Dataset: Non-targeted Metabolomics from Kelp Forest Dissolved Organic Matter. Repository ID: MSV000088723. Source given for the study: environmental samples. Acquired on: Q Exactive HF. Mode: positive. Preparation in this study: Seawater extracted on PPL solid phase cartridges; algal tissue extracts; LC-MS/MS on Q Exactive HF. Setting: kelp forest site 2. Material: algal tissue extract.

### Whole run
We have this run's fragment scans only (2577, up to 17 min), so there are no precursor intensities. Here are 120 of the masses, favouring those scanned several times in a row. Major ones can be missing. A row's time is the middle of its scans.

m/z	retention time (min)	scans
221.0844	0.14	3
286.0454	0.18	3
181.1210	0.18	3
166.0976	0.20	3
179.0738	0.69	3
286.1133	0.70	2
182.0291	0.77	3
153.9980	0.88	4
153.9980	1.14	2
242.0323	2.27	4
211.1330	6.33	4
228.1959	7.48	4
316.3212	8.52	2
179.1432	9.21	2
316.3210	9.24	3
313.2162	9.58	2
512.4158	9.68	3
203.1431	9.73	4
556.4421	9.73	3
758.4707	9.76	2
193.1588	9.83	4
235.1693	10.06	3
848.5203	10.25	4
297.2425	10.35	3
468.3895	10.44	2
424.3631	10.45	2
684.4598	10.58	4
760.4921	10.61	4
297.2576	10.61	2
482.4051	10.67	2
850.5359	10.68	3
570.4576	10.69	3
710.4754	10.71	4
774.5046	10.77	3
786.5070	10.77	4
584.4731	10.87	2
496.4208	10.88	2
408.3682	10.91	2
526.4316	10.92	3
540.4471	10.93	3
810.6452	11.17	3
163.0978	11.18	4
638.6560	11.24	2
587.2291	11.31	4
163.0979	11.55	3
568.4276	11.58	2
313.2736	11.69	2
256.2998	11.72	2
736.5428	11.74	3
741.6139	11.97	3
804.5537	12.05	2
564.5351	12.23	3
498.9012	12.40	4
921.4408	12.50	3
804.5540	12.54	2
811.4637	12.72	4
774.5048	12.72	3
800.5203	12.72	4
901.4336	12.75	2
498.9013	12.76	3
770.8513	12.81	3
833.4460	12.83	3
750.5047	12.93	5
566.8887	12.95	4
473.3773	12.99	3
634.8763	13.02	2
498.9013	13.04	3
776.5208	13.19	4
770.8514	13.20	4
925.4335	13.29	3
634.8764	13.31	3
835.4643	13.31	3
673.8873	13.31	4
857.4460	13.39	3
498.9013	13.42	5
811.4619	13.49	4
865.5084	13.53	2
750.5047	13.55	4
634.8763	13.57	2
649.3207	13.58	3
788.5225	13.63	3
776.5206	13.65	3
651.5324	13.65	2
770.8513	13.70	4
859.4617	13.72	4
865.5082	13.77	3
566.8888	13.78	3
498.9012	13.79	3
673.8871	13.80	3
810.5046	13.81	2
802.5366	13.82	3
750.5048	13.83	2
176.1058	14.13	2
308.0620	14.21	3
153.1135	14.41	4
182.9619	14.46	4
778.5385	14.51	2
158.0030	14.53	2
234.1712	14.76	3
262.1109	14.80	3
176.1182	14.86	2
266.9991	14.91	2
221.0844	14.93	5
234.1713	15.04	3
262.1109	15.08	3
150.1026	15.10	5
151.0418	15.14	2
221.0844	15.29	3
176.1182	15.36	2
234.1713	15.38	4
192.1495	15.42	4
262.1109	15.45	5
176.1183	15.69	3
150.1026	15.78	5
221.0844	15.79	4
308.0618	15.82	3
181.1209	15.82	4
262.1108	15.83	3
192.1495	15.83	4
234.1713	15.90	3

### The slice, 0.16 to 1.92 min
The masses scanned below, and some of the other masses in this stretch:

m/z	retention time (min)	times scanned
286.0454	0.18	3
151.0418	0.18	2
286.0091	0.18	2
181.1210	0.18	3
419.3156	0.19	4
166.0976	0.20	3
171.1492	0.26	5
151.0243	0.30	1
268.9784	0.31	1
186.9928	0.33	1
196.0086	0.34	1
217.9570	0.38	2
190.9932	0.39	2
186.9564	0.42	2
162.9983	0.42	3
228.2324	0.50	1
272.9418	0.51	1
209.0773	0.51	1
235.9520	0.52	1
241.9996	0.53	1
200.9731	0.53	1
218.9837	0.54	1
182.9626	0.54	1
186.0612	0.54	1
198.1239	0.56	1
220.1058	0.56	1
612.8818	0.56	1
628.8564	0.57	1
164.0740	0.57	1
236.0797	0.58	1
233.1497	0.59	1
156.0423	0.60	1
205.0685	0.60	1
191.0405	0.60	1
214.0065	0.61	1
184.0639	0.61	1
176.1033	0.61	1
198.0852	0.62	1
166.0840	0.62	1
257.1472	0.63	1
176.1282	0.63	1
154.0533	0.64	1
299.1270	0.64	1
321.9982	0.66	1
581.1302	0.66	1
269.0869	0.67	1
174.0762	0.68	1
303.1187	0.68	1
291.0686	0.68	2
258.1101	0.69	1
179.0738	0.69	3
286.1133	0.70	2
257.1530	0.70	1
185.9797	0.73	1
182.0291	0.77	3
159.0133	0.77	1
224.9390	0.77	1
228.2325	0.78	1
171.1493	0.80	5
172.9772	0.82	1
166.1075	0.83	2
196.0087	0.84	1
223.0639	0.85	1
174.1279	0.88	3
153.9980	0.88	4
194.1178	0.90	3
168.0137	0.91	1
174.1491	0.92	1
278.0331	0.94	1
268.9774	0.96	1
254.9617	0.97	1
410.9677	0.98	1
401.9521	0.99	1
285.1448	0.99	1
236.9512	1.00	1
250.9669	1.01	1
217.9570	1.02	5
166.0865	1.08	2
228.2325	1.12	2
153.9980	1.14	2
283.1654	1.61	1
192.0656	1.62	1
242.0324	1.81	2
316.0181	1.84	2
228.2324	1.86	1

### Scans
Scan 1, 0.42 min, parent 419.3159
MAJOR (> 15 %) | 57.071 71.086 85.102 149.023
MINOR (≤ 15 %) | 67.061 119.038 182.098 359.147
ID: Likely formula C26H42O4 ([M+H]+, ion C26H43O4+). Class: Benzene and substituted derivatives.
Assigned peaks: 57.071 C4H9+; 71.086 C5H11+; 85.102 C6H13+; 149.023 C8H5O3+

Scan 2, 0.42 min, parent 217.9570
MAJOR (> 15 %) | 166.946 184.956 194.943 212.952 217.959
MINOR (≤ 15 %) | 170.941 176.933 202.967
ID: Reads as inorganic or metal-containing ion.

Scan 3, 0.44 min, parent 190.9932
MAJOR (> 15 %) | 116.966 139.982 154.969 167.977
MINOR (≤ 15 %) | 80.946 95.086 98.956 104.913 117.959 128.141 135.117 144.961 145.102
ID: Reads as inorganic or metal-containing ion.

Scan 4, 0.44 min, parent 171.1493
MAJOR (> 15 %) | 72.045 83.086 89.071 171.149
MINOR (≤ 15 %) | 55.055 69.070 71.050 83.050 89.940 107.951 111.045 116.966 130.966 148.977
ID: Likely formula C9H18N2O ([M+H]+, ion C9H19N2O+).
Chance of each structure for C9H18N2O [M+H]+: 3-Cyclohexyl-1,1-dimethylurea, CN(C)C(=O)NC1CCCCC1 14%; other 86%
Assigned peaks: 55.055 C4H7+; 72.045 C3H6NO+ (loss of C6H13N); 83.086 C6H11+ (loss of C3H8N2O); 89.071 C3H9N2O+ (loss of C6H10); 171.149 precursor

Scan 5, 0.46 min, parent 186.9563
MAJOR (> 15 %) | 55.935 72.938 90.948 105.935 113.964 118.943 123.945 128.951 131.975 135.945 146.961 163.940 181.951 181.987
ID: Reads as inorganic or metal-containing ion.

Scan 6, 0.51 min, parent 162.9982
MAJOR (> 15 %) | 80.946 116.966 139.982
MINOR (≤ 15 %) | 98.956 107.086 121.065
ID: Reads as inorganic or metal-containing ion.

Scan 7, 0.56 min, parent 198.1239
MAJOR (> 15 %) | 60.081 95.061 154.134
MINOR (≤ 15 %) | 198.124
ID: [M+H]+ of C9H15N3O2, probably Hercynine, C[N+](C)(C)C(Cc1cnc[nH]1)C(=O)[O-]. Class: Carboxylic acids and derivatives.
Chance of each structure for C9H15N3O2 [M+H]+: Hercynine, C[N+](C)(C)C(Cc1cnc[nH]1)C(=O)[O-] 71%; other 29%
Assigned peaks: 60.081 C3H10N+ protonated trimethylamine; 95.061 C5H7N2+; 154.134 C8H16N3+ (loss of CO2); 198.124 precursor

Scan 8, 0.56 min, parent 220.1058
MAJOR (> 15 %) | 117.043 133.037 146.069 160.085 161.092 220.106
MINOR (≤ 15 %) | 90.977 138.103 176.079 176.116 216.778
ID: Comes out with scan 7, and together they fit one molecule, C9H15N3O2, as [M+H]+ there and [M+Na]+ here. The ion is then C9H15N3NaO2+.
Chance of each structure for C9H15N3O2 [M+Na]+: Hercynine, C[N+](C)(C)C(Cc1cnc[nH]1)C(=O)[O-] 35%; 2-[ethyl(methyl)amino]-3-(1H-imidazol-5-yl)propanoic acid, CCN(C)C(Cc1cnc[nH]1)C(=O)O 10%; other 55%
Assigned peaks: 117.043 C5H6N2Na+; 133.037 C5H6N2NaO+ (loss of C4H9NO); 146.069 C6H9N3Na+ (loss of C3H6O2); 160.085 C7H11N3Na+ (loss of C2H4O2); 176.079 C7H11N3NaO+ (loss of C2H4O); 176.116 C8H15N3Na+ (loss of CO2); 220.106 precursor

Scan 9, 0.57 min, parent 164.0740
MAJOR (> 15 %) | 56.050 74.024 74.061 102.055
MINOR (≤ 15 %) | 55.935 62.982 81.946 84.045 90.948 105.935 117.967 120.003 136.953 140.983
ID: Putatively S-methylmethionine (C6H14NO2S, [M]+): NC(CC[S+](C)C)C(=O)O. Belongs to Carboxylic acids and derivatives.
Assigned peaks: 56.050 C3H6N+; 74.024 C2H4NO2+ (loss of C4H10S); 74.061 C3H8NO+ (loss of C3H6OS); 84.045 C4H6NO+; 102.055 C4H8NO2+ from *CCC(N)C(=O)O

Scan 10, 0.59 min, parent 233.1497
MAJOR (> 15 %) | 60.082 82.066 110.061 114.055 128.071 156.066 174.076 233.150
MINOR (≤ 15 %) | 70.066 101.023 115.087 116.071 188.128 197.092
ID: The ion is C10H21N2O4+. Class: Carboxylic acids and derivatives.
Assigned peaks: 60.082 C3H10N+; 70.066 C4H8N+; 82.066 C5H8N+; 110.061 C6H8NO+; 114.055 C5H8NO2+; 115.087 C5H11N2O+; 128.071 C6H10NO2+; 156.066 C7H10NO3+; 174.076 C7H12NO4+ (loss of C3H9N); 233.150 precursor

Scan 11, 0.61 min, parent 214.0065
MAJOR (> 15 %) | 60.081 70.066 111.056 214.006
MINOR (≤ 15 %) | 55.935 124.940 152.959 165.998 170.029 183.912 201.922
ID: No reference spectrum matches. Formula: undetermined.

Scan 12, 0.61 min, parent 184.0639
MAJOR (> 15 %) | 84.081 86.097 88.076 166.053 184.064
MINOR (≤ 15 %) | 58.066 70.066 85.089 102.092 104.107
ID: The ion is C5H14NO4S+. Class: Organic sulfonic acids and derivatives.
Assigned peaks: 58.066 C3H8N+; 70.066 C4H8N+; 84.081 C5H10N+; 86.097 C5H12N+ (loss of H2O4S); 88.076 C4H10NO+ (loss of CH4O3S); 166.053 C5H12NO3S+ (loss of H2O); 184.064 precursor

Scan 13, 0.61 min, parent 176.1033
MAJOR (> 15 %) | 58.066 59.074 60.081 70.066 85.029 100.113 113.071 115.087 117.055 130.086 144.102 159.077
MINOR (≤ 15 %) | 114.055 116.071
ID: [M+H]+ of C6H13N3O3, probably Citrulline, NC(=O)NCCCC(N)C(=O)O. Class: Carboxylic acids and derivatives.
Chance of each structure for C6H13N3O3 [M+H]+: Citrulline, NC(=O)NCCCC(N)C(=O)O 89%; other 11%
Assigned peaks: 58.066 C3H8N+; 60.081 C3H10N+; 70.066 C4H8N+; 85.029 C4H5O2+ (loss of C2H9N3O); 113.071 C5H9N2O+ (loss of CH5NO2); 114.055 C5H8NO2+ (loss of CH6N2O); 115.087 C5H11N2O+ (loss of CH3NO2); 116.071 C5H10NO2+ from *CCCC(N)C(=O)O; 117.055 C5H9O3+ (loss of CH5N3); 159.077 C6H11N2O3+ (loss of NH3)

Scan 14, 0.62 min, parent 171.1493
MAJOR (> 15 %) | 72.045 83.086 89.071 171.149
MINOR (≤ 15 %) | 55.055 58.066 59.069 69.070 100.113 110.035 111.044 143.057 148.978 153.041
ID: Likely formula C9H18N2O ([M+H]+, ion C9H19N2O+).
Chance of each structure for C9H18N2O [M+H]+: 3-Cyclohexyl-1,1-dimethylurea, CN(C)C(=O)NC1CCCCC1 14%; other 86%
Assigned peaks: 55.055 C4H7+; 58.066 C3H8N+; 72.045 C3H6NO+ (loss of C6H13N); 83.086 C6H11+ (loss of C3H8N2O); 89.071 C3H9N2O+ (loss of C6H10); 171.149 precursor

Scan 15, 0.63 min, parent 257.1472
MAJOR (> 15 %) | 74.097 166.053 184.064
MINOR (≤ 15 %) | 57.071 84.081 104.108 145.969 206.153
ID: Best ion formula, uncertain: C10H22N2NaO4+. Another ion of the same compound would help confirm this. Some main peaks are unassigned, so the spectrum may be mixed.

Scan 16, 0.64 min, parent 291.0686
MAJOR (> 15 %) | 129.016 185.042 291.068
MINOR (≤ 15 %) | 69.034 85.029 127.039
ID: Likely formula C9H16O9 ([M+Na]+, ion C9H16NaO9+).
Chance of each structure for C9H16O9 [M+Na]+: 2-(beta-mannosyl)-glyceric acid, O=C(O)C(CO)OC1OC(CO)C(O)C(O)C1O 16%; beta-mannosylglycerate, O=C(OC1OC(CO)C(O)C(O)C1O)C(O)CO 4%; other 80%
Assigned peaks: 85.029 C4H5O2+; 127.039 C6H7O3+; 129.016 C3H6NaO4+; 185.042 C6H10NaO5+; 291.068 precursor

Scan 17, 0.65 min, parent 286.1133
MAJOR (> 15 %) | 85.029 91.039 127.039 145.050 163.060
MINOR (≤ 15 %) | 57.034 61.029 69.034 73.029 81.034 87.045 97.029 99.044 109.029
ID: Elutes with scan 16, and together they fit one molecule, C9H16O9, as [M+Na]+ there and [M+NH4]+ here. That would make the ion C9H20NO9+.
Assigned peaks: 61.029 C2H5O2+; 69.034 C4H5O+; 73.029 C3H5O2+; 85.029 C4H5O2+; 87.045 C4H7O2+; 91.039 C3H7O3+; 97.029 C5H5O2+; 109.029 C6H5O2+; 127.039 C6H7O3+; 145.050 C6H9O4+; 163.060 C6H11O5+

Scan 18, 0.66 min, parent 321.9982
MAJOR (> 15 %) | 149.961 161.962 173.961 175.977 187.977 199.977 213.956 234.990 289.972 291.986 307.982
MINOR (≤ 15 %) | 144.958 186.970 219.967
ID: Reads as inorganic or metal-containing ion.

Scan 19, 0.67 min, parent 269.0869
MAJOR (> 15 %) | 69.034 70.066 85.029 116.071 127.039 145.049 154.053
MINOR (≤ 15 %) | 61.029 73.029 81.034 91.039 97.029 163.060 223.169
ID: Elutes with scan 16, and together they fit one molecule, C9H16O9, as [M+Na]+ there and [M+H]+ here. Going by this scan only: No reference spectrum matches. Formula: undetermined. By mass alone: 116.071 C5H10NO2+, 91.039 C3H7O3+, 85.029 C4H5O2+, 73.029 C3H5O2+, 70.066 C4H8N+, 69.034 C4H5O+. Commonly read as 70.066 (proline immonium), though other structures fit.

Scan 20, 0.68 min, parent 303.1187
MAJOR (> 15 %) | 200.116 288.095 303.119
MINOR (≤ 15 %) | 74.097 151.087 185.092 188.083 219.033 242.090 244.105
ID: Likely formula C12H18N2O7 ([M+H]+, ion C12H19N2O7+). Class: Carboxylic acids and derivatives.
Chance of each structure for C12H18N2O7 [M+H]+: Mycosporine-2-glycine, COC1=C(NCC(=O)O)CC(O)(CO)CC1=NCC(=O)O 35%; CNC1=C(OC)C(=NC(C(=O)O)C(=O)O)CC(O)(CO)C1 (in silico) 5%; CCN=C1CC(O)(C(=O)O)C(O)C(NCC(=O)O)=C1OC (in silico) 3%; other 57%
Assigned peaks: 74.097 C4H12N+; 151.087 C8H11N2O+; 185.092 C8H13N2O3+; 244.105 C10H16N2O5+•; 288.095 C11H16N2O7+•; 303.119 precursor

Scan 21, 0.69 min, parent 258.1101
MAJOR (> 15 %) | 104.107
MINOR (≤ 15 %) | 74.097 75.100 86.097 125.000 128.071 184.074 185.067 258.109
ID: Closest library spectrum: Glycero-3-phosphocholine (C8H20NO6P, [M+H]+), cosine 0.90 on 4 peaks; too weak to name it. Ranked ion formulas (unconfirmed): C8H21NO6P+ 0.76. Assuming C8H21NO6P+: fragment formulas: 184.074 C5H15NO4P+, 128.071 C6H10NO2+, 125.000 C2H6O4P+, 104.107 C5H14NO+, 86.097 C5H12N+, 74.097 C4H12N+.

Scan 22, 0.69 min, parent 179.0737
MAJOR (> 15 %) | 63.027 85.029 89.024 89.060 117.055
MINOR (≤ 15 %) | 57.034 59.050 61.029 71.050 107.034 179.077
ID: Likely formula C7H15O3S ([M]+, ion C7H15O3S+).
Chance of each structure for C7H15O3S [M]+: 4-dimethylsulfonio-2-methoxybutyrate, COC(CC[S+](C)C)C(=O)O 21%; COC(=O)C(O)CC[S+](C)C (in silico) 16%; other 63%
Assigned peaks: 59.050 C3H7O+; 61.029 C2H5O2+; 63.027 C2H7S+; 71.050 C4H7O+; 85.029 C4H5O2+; 89.024 C3H5O3+ (loss of C4H10S); 89.060 C4H9O2+ (loss of C3H6OS); 117.055 C5H9O3+ (loss of C2H6S)

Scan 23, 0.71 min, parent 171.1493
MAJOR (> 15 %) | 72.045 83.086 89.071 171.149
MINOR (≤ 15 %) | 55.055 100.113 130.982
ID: Likely formula C9H18N2O ([M+H]+, ion C9H19N2O+).
Chance of each structure for C9H18N2O [M+H]+: 3-Cyclohexyl-1,1-dimethylurea, CN(C)C(=O)NC1CCCCC1 14%; other 86%
Assigned peaks: 55.055 C4H7+; 72.045 C3H6NO+ (loss of C6H13N); 83.086 C6H11+ (loss of C3H8N2O); 89.071 C3H9N2O+ (loss of C6H10); 171.149 precursor

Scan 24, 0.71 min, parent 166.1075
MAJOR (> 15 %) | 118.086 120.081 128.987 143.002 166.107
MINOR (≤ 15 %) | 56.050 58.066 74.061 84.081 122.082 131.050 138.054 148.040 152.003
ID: Likely formula C6H15NO4 ([M+H]+, ion C6H16NO4+).

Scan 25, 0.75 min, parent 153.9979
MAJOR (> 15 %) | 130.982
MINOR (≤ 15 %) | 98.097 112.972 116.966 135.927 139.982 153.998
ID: Reads as inorganic or metal-containing ion.

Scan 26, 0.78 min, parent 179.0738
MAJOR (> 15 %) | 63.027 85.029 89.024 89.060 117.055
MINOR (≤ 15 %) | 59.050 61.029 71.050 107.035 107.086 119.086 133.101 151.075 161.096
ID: Likely formula C7H15O3S ([M]+, ion C7H15O3S+).
Chance of each structure for C7H15O3S [M]+: 4-dimethylsulfonio-2-methoxybutyrate, COC(CC[S+](C)C)C(=O)O 21%; COC(=O)C(O)CC[S+](C)C (in silico) 16%; other 63%
Assigned peaks: 59.050 C3H7O+; 61.029 C2H5O2+; 63.027 C2H7S+; 71.050 C4H7O+; 85.029 C4H5O2+; 89.024 C3H5O3+ (loss of C4H10S); 89.060 C4H9O2+ (loss of C3H6OS); 117.055 C5H9O3+ (loss of C2H6S)

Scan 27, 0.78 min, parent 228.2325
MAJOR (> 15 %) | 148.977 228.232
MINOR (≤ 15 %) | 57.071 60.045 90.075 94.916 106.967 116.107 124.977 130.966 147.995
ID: The ion is C14H30NO+. This scan alone may not settle the call.

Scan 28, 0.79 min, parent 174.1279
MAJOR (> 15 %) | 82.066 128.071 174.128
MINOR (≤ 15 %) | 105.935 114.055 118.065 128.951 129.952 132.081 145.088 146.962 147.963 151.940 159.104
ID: The ion is C12H16N+. This scan alone may not settle the call.

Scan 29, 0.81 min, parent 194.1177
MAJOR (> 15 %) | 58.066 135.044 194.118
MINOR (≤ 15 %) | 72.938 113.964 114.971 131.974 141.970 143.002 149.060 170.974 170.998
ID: The ion is C11H16NO2+. This scan alone may not settle the call.
Assigned peaks: 58.066 C3H8N+; 135.044 C8H7O2+ (loss of C3H9N); 149.060 C9H9O2+ (loss of C2H7N); 194.118 precursor

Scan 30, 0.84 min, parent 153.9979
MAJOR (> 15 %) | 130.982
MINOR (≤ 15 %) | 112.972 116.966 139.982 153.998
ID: Reads as inorganic or metal-containing ion.

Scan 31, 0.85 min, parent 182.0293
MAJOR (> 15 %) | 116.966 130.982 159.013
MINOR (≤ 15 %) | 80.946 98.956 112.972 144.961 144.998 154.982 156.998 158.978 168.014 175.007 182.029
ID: Reads as inorganic or metal-containing ion. This scan alone may not settle the call.

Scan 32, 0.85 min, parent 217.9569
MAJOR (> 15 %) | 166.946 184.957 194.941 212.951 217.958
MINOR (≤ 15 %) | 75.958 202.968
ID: Reads as inorganic or metal-containing ion.

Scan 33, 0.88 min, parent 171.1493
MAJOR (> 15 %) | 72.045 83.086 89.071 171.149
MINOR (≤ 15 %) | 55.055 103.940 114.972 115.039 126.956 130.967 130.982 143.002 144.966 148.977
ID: Likely formula C9H18N2O ([M+H]+, ion C9H19N2O+).
Chance of each structure for C9H18N2O [M+H]+: 3-Cyclohexyl-1,1-dimethylurea, CN(C)C(=O)NC1CCCCC1 14%; other 86%
Assigned peaks: 55.055 C4H7+; 72.045 C3H6NO+ (loss of C6H13N); 83.086 C6H11+ (loss of C3H8N2O); 89.071 C3H9N2O+ (loss of C6H10); 171.149 precursor

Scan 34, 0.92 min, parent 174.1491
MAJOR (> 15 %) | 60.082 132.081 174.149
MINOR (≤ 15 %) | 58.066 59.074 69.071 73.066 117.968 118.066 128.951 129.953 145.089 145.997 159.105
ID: The ion is C9H20NO2+. Class: Carboxylic acids and derivatives.
Chance of each structure for C9H19NO2 [M+H]+: 3-methyl-2-(trimethylammonio)pentanoate, CCC(C)C(C(=O)[O-])[N+](C)(C)C 10%; [(1S)-1-carboxy-3-methylbutyl]-trimethylazanium, CC(C)CC(C(=O)[O-])[N+](C)(C)C 3%; other 87%
Assigned peaks: 58.066 C3H8N+; 60.082 C3H10N+; 69.071 C5H9+; 73.066 C4H9O+; 174.149 precursor

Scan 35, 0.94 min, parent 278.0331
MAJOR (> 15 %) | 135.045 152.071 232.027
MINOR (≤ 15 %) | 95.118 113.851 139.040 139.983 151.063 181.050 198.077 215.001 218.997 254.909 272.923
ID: Likely formula C9H11NO7S ([M+H]+, ion C9H12NO7S+). Class: Carboxylic acids and derivatives.
Chance of each structure for C9H11NO7S [M+H]+: DOPA sulfate, NC(Cc1ccc(O)c(OS(=O)(=O)O)c1)C(=O)O 18%; other 82%
Assigned peaks: 135.045 C8H7O2+; 139.040 C7H7O3+; 152.071 C8H10NO2+; 181.050 C9H9O4+ (loss of H3NO3S); 198.077 C9H12NO4+ (loss of SO3); 215.001 C8H7O5S+ (loss of CH5NO2); 218.997 C7H7O6S+ (loss of C2H5NO); 232.027 C8H10NO5S+ (loss of CH2O2)

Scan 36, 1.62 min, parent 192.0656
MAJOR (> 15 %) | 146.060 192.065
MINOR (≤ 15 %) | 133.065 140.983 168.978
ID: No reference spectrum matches. Ranked ion formulas (unconfirmed): C10H10NO3+ 0.94. Top candidate: [M+H]+ of C10H9NO3. Precursor loses CH2O2 to 146.060. By mass alone: 146.060 C9H8NO+.

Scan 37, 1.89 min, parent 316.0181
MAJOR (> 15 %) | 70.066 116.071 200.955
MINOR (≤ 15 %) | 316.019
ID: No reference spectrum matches. Ranked ion formulas (unconfirmed): C12H15BrNO4+ 0.29. By mass alone: 70.066 C4H8N+. Commonly read as 70.066 (proline immonium), though other structures fit.

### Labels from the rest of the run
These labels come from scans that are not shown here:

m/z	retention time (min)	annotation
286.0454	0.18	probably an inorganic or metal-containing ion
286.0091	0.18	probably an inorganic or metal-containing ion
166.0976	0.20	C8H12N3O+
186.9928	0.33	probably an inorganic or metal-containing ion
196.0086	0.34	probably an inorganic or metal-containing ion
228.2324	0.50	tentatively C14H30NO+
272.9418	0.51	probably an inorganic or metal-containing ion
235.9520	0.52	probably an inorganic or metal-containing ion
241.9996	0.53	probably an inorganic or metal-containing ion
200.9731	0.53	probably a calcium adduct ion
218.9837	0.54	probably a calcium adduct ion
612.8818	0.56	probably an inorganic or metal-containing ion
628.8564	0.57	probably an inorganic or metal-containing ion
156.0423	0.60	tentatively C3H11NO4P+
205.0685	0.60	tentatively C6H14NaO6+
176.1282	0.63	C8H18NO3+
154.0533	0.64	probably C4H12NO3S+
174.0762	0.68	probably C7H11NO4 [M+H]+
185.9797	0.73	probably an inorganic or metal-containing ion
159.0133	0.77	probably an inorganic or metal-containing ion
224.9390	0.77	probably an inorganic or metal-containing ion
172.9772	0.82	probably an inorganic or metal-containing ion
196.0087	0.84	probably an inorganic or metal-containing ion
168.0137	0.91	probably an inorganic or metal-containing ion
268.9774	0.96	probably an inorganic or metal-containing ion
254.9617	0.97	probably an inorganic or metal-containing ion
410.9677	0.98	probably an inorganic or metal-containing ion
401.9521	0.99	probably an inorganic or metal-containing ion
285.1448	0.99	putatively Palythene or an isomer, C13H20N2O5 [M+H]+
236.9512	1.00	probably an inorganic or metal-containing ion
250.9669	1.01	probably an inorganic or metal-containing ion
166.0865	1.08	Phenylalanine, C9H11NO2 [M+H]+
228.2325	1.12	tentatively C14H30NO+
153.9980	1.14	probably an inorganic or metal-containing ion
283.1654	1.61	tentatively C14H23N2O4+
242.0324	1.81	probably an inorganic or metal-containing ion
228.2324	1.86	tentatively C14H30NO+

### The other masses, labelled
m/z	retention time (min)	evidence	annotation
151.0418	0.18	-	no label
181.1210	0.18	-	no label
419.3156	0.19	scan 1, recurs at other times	probably C26H42O4 [M+H]+ (perhaps background, or a peak's tail)
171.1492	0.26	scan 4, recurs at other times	probably C9H18N2O [M+H]+ (perhaps background, or a peak's tail)
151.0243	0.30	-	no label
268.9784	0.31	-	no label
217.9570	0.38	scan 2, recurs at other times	probably an inorganic or metal-containing ion (perhaps background, or a peak's tail)
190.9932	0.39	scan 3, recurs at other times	probably an inorganic or metal-containing ion (perhaps background, or a peak's tail)
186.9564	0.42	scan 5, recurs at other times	probably an inorganic or metal-containing ion (perhaps background, or a peak's tail)
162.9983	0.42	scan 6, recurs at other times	probably an inorganic or metal-containing ion (perhaps background, or a peak's tail)
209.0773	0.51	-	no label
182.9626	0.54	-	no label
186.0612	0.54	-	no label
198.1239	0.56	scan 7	likely Hercynine, C9H15N3O2 [M+H]+
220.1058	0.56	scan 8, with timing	probably [M+Na]+ of the molecule that gives 198.1239 (likely Hercynine)
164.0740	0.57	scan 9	putatively S-methylmethionine, C6H14NO2S [M]+
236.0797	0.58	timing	probably [M+K]+ of the molecule that gives 198.1239 (likely Hercynine)
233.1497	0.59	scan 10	C10H21N2O4+
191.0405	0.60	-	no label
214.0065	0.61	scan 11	no label
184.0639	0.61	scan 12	C5H14NO4S+
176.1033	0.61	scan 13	likely Citrulline, C6H13N3O3 [M+H]+
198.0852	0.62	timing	probably [M+Na]+ of the molecule that gives 176.1033 (likely Citrulline)
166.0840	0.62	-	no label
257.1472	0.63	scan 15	tentatively C10H22N2NaO4+ (the spectrum may be mixed)
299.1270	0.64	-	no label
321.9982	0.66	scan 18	probably an inorganic or metal-containing ion
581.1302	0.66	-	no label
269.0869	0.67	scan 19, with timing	probably [M+H]+ of the molecule that gives 286.1133 (C9H16O9)
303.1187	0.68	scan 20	probably C12H18N2O7 [M+H]+
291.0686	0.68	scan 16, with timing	probably [M+Na]+ of the molecule that gives 286.1133 (C9H16O9)
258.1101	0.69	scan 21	no label
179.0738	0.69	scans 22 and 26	probably C7H15O3S [M]+
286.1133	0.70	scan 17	probably C9H16O9 [M+NH4]+
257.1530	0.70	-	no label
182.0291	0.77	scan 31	probably an inorganic or metal-containing ion
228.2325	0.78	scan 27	probably C14H30NO+
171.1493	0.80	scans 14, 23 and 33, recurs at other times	probably C9H18N2O [M+H]+ (perhaps background, or a peak's tail)
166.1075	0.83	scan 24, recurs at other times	probably C6H15NO4 [M+H]+ (perhaps background, or a peak's tail)
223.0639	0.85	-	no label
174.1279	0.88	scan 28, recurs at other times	probably C12H16N+ (perhaps background, or a peak's tail)
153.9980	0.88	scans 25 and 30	probably an inorganic or metal-containing ion
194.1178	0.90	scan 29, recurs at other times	probably C11H16NO2+ (perhaps background, or a peak's tail)
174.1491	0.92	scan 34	C9H20NO2+
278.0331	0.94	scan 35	probably C9H11NO7S [M+H]+
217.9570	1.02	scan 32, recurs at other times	probably an inorganic or metal-containing ion (perhaps background, or a peak's tail)
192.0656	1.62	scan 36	no label
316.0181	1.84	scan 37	no label

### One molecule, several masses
- At 0.56 min, 3 masses probably come from one molecule, likely Hercynine (C9H15N3O2): 198.1239 [M+H]+, 220.1058 [M+Na]+ and 236.0797 [M+K]+.
- At 0.61 min, 2 masses probably come from one molecule, likely Citrulline (C6H13N3O3): 176.1033 [M+H]+ and 198.0852 [M+Na]+.
- At 0.70 min, 3 masses probably come from one molecule, C9H16O9: 286.1133 [M+NH4]+, 269.0869 [M+H]+ and 291.0686 [M+Na]+.